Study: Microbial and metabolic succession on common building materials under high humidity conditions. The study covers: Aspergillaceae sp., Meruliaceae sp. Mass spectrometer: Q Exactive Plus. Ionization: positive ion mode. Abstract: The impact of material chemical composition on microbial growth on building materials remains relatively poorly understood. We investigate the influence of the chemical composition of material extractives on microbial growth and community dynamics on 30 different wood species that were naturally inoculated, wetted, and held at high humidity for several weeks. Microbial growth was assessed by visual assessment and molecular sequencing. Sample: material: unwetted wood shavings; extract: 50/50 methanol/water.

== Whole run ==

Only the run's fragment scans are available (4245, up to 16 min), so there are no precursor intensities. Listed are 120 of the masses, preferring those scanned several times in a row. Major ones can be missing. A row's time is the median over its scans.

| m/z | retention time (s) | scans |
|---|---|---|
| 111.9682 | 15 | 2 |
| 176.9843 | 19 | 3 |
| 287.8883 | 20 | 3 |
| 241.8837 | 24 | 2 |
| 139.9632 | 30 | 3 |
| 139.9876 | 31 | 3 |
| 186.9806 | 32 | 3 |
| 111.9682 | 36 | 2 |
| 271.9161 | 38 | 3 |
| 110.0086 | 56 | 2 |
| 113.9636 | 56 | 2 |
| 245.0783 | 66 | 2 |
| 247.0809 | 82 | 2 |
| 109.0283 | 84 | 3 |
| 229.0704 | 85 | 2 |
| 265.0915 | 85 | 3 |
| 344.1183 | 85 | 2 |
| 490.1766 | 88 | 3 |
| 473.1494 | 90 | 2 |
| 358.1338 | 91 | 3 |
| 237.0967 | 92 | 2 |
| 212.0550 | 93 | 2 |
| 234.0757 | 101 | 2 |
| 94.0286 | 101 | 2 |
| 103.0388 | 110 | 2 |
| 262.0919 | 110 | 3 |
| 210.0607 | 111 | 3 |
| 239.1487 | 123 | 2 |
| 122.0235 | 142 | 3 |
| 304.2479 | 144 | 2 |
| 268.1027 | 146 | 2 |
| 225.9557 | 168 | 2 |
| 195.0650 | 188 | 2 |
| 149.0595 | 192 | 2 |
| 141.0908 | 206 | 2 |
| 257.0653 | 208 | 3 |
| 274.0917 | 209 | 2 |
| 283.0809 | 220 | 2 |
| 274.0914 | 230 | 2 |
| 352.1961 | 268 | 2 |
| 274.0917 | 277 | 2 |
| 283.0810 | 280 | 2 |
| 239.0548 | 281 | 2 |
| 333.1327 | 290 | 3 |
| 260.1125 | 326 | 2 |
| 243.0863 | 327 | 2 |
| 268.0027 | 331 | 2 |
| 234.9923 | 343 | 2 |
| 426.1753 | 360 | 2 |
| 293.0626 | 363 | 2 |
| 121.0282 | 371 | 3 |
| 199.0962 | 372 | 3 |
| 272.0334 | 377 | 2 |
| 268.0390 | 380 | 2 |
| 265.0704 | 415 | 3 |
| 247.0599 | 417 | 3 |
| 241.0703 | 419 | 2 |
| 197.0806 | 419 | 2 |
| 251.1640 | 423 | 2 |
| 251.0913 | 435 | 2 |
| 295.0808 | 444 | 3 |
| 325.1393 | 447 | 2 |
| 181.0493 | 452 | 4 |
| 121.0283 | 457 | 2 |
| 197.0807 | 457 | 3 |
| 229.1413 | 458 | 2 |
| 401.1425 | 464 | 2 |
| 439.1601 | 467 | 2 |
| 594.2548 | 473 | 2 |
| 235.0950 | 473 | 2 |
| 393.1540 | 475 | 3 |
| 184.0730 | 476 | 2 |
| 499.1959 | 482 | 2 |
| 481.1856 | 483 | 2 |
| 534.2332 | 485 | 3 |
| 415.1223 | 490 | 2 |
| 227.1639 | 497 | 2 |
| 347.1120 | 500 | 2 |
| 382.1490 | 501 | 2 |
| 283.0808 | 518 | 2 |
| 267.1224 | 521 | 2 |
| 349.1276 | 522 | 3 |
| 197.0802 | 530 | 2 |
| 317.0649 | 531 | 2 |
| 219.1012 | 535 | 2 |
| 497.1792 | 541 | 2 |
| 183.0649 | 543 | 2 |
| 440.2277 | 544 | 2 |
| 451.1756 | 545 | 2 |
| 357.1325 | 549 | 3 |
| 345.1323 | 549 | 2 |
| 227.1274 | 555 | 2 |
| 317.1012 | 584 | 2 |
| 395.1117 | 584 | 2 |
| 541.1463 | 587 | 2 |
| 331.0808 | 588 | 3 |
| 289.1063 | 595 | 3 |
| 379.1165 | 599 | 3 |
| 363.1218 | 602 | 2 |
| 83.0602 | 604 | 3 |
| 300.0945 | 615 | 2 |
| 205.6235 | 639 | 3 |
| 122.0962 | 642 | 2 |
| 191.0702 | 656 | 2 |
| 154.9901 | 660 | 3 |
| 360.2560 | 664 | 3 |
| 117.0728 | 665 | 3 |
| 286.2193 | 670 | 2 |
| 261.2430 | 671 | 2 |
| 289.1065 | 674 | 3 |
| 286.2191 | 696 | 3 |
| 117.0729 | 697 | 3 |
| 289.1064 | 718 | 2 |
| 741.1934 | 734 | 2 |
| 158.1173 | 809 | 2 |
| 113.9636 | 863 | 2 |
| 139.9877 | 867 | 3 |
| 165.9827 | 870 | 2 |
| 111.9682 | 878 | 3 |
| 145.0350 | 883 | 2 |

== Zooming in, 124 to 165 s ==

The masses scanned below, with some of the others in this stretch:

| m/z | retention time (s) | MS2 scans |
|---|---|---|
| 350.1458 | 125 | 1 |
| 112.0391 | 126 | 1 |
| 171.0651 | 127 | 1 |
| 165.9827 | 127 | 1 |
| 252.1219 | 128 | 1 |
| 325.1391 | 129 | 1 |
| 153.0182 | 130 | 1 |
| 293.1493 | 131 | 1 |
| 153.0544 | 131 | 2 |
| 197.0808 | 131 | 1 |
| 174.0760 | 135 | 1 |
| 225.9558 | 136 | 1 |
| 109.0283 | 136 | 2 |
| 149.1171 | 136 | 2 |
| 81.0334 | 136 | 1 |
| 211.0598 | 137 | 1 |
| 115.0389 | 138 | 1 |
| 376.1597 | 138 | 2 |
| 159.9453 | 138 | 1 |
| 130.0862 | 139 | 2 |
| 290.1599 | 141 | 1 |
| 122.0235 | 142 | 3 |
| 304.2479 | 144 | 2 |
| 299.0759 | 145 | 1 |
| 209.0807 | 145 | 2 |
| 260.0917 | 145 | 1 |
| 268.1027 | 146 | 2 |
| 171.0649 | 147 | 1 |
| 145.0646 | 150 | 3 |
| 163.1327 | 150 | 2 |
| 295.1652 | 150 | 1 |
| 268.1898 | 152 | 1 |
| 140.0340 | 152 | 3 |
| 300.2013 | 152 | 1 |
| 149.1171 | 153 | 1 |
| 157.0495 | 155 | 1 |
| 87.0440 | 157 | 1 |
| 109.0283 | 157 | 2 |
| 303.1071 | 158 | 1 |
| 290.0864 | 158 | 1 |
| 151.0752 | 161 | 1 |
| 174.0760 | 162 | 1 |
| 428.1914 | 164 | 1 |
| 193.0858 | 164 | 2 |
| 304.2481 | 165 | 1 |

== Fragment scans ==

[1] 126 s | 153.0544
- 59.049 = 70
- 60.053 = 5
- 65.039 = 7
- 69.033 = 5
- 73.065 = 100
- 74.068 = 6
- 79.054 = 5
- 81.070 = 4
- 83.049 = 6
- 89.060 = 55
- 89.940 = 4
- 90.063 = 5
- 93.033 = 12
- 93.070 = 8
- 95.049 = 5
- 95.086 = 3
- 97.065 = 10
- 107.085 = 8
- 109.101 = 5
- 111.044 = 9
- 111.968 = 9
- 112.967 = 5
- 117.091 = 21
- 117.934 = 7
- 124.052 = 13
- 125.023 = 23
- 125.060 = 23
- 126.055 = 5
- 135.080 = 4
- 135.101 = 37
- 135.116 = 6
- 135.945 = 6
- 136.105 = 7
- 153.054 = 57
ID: Composition C8H9O3+; not identified further.

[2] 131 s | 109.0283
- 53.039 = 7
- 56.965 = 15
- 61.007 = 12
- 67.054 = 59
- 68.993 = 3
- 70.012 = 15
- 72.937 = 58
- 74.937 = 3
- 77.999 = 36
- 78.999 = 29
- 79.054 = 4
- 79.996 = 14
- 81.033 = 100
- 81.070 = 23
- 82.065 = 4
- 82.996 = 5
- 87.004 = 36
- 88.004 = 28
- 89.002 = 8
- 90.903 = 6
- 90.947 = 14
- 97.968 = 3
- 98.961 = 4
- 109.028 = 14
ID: Composition C6H5O2+; not identified further. Much of the strong signal is not assigned to this ion.

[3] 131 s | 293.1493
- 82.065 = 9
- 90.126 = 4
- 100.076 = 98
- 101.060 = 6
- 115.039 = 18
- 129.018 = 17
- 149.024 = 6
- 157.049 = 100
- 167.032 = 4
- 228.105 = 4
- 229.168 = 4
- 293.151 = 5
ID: Ion C15H21N2O4+, likely [M+H]+ of C15H20N2O4; structure open.
Peak assignments:
82.065: C5H8N+
100.076: C5H10NO+
101.060: C5H9O2+
115.039: C5H7O3+
129.018: C5H5O4+
149.024: C8H5O3+
157.049: C7H9O4+
293.151: C15H21N2O4+ (precursor)

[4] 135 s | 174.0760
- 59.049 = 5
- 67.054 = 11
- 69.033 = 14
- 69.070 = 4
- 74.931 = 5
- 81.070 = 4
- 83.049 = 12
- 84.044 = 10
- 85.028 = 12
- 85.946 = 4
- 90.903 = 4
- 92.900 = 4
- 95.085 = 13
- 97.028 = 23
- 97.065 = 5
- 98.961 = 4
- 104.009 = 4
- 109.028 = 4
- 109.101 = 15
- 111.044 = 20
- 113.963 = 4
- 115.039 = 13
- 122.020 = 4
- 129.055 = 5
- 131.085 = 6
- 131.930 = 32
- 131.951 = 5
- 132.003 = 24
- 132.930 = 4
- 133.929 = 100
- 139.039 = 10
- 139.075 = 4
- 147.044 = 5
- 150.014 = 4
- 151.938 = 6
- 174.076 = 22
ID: Tentative composition C7H12NO4+.

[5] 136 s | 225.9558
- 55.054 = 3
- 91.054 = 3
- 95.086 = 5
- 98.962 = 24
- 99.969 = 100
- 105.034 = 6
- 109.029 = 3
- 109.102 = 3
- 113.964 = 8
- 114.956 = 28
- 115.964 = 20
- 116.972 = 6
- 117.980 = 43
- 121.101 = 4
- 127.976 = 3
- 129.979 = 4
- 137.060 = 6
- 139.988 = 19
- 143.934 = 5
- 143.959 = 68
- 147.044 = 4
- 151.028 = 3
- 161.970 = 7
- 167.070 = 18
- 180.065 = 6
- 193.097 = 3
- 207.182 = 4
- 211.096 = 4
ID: Likely inorganic or metal-containing ion.

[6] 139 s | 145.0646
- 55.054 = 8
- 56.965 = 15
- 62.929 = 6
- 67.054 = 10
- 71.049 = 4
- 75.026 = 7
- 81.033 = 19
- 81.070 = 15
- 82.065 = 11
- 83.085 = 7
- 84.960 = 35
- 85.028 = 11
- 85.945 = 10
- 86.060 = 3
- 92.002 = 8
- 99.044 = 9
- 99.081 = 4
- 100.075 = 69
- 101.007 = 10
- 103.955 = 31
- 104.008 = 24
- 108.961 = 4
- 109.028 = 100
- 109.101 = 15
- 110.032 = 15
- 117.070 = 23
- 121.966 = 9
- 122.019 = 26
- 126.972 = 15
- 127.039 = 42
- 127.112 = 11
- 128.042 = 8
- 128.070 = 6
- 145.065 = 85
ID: Tentative composition C10H9O+. Much of the strong signal is not assigned to this ion.

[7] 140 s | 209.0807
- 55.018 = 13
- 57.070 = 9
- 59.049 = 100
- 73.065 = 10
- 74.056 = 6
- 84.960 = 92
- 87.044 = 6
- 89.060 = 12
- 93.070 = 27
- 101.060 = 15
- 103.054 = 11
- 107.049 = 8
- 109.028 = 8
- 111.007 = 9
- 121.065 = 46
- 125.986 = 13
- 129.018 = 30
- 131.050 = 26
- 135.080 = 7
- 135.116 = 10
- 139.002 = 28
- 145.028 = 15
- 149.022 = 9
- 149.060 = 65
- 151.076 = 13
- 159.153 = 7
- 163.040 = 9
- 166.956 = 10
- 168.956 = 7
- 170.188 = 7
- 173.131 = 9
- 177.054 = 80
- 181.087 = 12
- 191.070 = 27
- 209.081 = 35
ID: Composition C11H13O4+; not identified further.
Structure candidates for C11H12O4 [M+H]+, most likely first:
Sinapaldehyde, COc1cc(C=CC=O)cc(OC)c1O (0.19)
Methyl ferulate, COC(=O)C=Cc1ccc(O)c(OC)c1 (0.06)
something else (0.75)
Peak assignments:
55.018: C3H3O+
57.070: C4H9+
59.049: C3H7O+
73.065: C4H9O+
87.044: C4H7O2+
89.060: C4H9O2+
93.070: C7H9+
101.060: C5H9O2+
103.054: C8H7+
107.049: C7H7O+
109.028: C6H5O2+
111.007: C5H3O3+
121.065: C8H9O+
129.018: C5H5O4+
131.050: C9H7O+
135.080: C9H11O+
145.028: C9H5O2+
149.022: C8H5O3+
149.060: C9H9O2+
151.076: C9H11O2+
163.040: C9H7O3+
177.054: C10H9O3+
181.087: C10H13O3+
191.070: C11H11O3+
209.081: C11H13O4+ (precursor)

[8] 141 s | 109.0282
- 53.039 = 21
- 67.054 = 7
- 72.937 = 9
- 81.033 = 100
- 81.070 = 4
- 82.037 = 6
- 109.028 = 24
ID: Composition C6H5O2+; not identified further.
Structure candidates, most likely first:
1,4-benzoquinone, O=C1C=CC(=O)C=C1 as [M+H]+ (0.27)
5-Hydroxymethyl-2-furancarboxaldehyde, O=Cc1ccc(CO)o1 as [M+H-H2O]+ (0.10)
1,2-Benzoquinone, O=C1C=CC=CC1=O as [M+H]+ (0.06)
something else (0.57)
Peak assignments:
53.039: C4H5+
81.033: C5H5O+
109.028: C6H5O2+ (precursor)

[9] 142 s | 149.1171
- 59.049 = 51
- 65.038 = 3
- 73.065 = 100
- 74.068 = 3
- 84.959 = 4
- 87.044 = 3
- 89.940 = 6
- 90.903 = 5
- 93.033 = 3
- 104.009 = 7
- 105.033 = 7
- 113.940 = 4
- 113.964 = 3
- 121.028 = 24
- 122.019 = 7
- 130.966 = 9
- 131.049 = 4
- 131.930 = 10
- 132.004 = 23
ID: Ion C7H17O3+, likely [M+H]+ of C7H16O3; structure open. Likely class: Organooxygen compounds.
Peak assignments:
59.049: C3H7O+
73.065: C4H9O+

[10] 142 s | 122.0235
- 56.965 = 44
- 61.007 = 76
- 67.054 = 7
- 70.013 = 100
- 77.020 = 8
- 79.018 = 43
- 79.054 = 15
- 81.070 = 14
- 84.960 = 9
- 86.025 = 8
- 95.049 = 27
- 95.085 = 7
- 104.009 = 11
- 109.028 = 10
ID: Composition C6H4NO2+; not identified further. Much of the strong signal is not assigned to this ion.

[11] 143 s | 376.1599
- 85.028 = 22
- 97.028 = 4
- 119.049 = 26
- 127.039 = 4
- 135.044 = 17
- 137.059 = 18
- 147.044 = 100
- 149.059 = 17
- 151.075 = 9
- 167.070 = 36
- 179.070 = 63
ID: Ion C16H26NO9+, likely [M+NH4]+ of C16H22O9; structure open.
Structure candidates for C16H22O9 [M+NH4]+, most likely first:
COc1cc(C2OC3OC(CO)C(O)C(O)C3OC2CO)ccc1O (0.04)
COc1cc(C2OC2CO)ccc1OC1OC(CO)C(O)C(O)C1O (in silico) (0.04)
COc1cc(C2OC3C(OC2CO)OC(CO)C(O)C3O)ccc1O (0.03)
something else (0.89)
Peak assignments:
85.028: C4H5O2+
97.028: C5H5O2+
119.049: C8H7O+
135.044: C8H7O2+
137.059: C8H9O2+
147.044: C9H7O2+
149.059: C9H9O2+
151.075: C9H11O2+
167.070: C9H11O3+
179.070: C10H11O3+

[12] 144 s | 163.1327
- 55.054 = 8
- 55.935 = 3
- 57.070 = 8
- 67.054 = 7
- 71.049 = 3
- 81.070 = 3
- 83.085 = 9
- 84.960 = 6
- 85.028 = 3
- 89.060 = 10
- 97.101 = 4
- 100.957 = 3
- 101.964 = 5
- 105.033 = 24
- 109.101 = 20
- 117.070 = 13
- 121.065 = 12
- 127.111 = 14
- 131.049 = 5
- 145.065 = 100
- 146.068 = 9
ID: Ion C8H19O3+, likely [M+H]+ of C8H18O3; structure open. Much of the strong signal is not assigned to this ion.

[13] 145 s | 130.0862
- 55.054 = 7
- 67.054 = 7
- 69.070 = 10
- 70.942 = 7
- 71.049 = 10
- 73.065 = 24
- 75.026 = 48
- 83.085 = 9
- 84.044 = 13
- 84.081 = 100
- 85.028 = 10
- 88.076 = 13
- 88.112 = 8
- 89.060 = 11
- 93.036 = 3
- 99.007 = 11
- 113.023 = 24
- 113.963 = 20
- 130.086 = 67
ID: Ion C6H12NO2+, likely [M+H]+ of C6H11NO2; structure open.
Peak assignments:
55.054: C4H7+
67.054: C5H7+
69.070: C5H9+
71.049: C4H7O+
73.065: C4H9O+
84.044: C4H6NO+
84.081: C5H10N+
85.028: C4H5O2+
88.076: C4H10NO+
89.060: C4H9O2+
130.086: C6H12NO2+ (precursor)

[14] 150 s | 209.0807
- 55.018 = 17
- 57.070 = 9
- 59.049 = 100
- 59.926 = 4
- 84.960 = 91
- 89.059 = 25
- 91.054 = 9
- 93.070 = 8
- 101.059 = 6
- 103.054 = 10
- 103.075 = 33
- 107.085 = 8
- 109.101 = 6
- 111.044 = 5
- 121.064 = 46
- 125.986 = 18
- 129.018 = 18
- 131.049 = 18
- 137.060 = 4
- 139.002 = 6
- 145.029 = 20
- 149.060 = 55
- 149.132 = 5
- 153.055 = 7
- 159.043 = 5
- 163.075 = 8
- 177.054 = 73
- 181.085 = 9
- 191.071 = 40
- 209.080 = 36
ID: Composition C11H13O4+; not identified further.
Structure candidates for C11H12O4 [M+H]+, most likely first:
Sinapaldehyde, COc1cc(C=CC=O)cc(OC)c1O (0.19)
Methyl ferulate, COC(=O)C=Cc1ccc(O)c(OC)c1 (0.06)
something else (0.75)
Peak assignments:
55.018: C3H3O+
57.070: C4H9+
59.049: C3H7O+
89.059: C4H9O2+
91.054: C7H7+
93.070: C7H9+
101.059: C5H9O2+
103.054: C8H7+
107.085: C8H11+
109.101: C8H13+
111.044: C6H7O2+
121.064: C8H9O+
129.018: C5H5O4+
131.049: C9H7O+
137.060: C8H9O2+
145.029: C9H5O2+
149.060: C9H9O2+
153.055: C8H9O3+
159.043: C10H7O2+
163.075: C10H11O2+
177.054: C10H9O3+
181.085: C10H13O3+
191.071: C11H11O3+
209.080: C11H13O4+ (precursor)

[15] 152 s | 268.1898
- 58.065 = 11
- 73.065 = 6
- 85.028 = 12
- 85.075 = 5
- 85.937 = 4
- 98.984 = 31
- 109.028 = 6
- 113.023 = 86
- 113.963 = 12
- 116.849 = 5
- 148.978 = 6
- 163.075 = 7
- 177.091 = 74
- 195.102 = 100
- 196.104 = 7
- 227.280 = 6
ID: Composition C15H26NO3+; not identified further.
Peak assignments:
73.065: C4H9O+
85.028: C4H5O2+
109.028: C6H5O2+
113.023: C5H5O3+
195.102: C11H15O3+

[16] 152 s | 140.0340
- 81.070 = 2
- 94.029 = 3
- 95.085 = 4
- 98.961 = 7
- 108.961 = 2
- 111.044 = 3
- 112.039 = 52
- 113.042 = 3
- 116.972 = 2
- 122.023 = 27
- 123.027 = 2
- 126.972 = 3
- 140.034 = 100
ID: Ion C6H6NO3+, likely [M+H]+ of C6H5NO3; structure open.
Structure candidates for C6H5NO3 [M+H]+, most likely first:
5-Hydroxypicolinic acid, O=C(O)c1ccc(O)cn1 (0.16)
2-oxo-3H-pyridine-6-carboxylic acid, O=C1CC=CC(C(=O)O)=N1 (0.03)
something else (0.81)
Peak assignments:
94.029: C5H4NO+
112.039: C5H6NO2+
122.023: C6H4NO2+
140.034: C6H6NO3+ (precursor)

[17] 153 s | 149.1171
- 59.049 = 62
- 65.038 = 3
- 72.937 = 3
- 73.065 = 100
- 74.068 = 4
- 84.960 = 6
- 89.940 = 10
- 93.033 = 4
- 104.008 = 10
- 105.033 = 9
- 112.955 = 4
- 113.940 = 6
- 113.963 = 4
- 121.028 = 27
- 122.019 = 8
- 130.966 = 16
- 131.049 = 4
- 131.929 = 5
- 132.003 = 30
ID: Ion C7H17O3+, likely [M+H]+ of C7H16O3; structure open. Likely class: Organooxygen compounds.
Peak assignments:
59.049: C3H7O+
73.065: C4H9O+

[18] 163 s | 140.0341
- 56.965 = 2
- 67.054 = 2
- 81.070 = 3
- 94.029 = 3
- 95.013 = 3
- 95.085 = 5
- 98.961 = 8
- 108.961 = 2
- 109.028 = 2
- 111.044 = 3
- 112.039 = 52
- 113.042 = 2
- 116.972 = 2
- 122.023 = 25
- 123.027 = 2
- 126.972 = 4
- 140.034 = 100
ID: Ion C6H6NO3+, likely [M+H]+ of C6H5NO3; structure open.
Structure candidates for C6H5NO3 [M+H]+, most likely first:
5-Hydroxypicolinic acid, O=C(O)c1ccc(O)cn1 (0.16)
2-oxo-3H-pyridine-6-carboxylic acid, O=C1CC=CC(C(=O)O)=N1 (0.03)
something else (0.81)
Peak assignments:
94.029: C5H4NO+
95.013: C5H3O2+
112.039: C5H6NO2+
122.023: C6H4NO2+
140.034: C6H6NO3+ (precursor)

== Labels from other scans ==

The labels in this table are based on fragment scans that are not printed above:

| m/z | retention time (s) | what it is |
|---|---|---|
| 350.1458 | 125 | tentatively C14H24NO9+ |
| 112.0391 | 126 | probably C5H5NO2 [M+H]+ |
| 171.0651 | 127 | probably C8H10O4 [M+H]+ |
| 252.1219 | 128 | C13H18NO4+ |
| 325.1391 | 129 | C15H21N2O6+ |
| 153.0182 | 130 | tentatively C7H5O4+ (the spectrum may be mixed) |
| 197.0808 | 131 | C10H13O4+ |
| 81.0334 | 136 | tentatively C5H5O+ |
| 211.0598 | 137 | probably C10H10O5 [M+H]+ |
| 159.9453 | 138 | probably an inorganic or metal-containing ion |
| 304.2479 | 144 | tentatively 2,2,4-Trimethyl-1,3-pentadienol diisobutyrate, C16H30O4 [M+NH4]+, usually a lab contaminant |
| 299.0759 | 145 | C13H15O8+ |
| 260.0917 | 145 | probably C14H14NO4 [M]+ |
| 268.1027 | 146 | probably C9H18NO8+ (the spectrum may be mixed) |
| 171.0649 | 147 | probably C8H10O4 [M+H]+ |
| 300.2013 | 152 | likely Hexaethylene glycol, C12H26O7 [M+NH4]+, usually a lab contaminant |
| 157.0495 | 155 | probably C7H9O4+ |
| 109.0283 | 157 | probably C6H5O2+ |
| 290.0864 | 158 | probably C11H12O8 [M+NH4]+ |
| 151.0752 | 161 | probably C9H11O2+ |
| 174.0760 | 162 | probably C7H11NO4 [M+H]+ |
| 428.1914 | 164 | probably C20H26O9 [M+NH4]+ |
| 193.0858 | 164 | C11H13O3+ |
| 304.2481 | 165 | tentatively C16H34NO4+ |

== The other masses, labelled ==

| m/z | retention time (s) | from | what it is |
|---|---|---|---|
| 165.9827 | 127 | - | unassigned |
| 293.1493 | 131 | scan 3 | probably C15H20N2O4 [M+H]+ |
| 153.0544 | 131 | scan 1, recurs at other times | probably C8H9O3+ (perhaps background, or a peak's tail) |
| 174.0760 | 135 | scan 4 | tentatively C7H12NO4+ |
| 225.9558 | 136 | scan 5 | probably an inorganic or metal-containing ion |
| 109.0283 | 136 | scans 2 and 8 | probably C6H5O2+ (the spectrum may be mixed) |
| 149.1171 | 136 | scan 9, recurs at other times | probably C7H16O3 [M+H]+ (perhaps background, or a peak's tail) |
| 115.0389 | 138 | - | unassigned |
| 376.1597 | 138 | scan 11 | probably C16H22O9 [M+NH4]+ |
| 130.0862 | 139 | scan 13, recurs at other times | probably C6H11NO2 [M+H]+ (perhaps background, or a peak's tail) |
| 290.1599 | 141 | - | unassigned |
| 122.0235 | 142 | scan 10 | probably C6H4NO2+ (the spectrum may be mixed) |
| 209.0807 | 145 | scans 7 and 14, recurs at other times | C11H13O4+ (perhaps background, or a peak's tail) |
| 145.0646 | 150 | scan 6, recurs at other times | tentatively C10H9O+ (the spectrum may be mixed) (perhaps background, or a peak's tail) |
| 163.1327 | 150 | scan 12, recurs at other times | probably C8H18O3 [M+H]+ (the spectrum may be mixed) (perhaps background, or a peak's tail) |
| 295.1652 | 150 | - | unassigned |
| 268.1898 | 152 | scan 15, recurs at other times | C15H26NO3+ (perhaps background, or a peak's tail) |
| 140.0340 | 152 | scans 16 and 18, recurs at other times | probably C6H5NO3 [M+H]+ (perhaps background, or a peak's tail) |
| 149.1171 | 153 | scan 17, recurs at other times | probably C7H16O3 [M+H]+ (perhaps background, or a peak's tail) |
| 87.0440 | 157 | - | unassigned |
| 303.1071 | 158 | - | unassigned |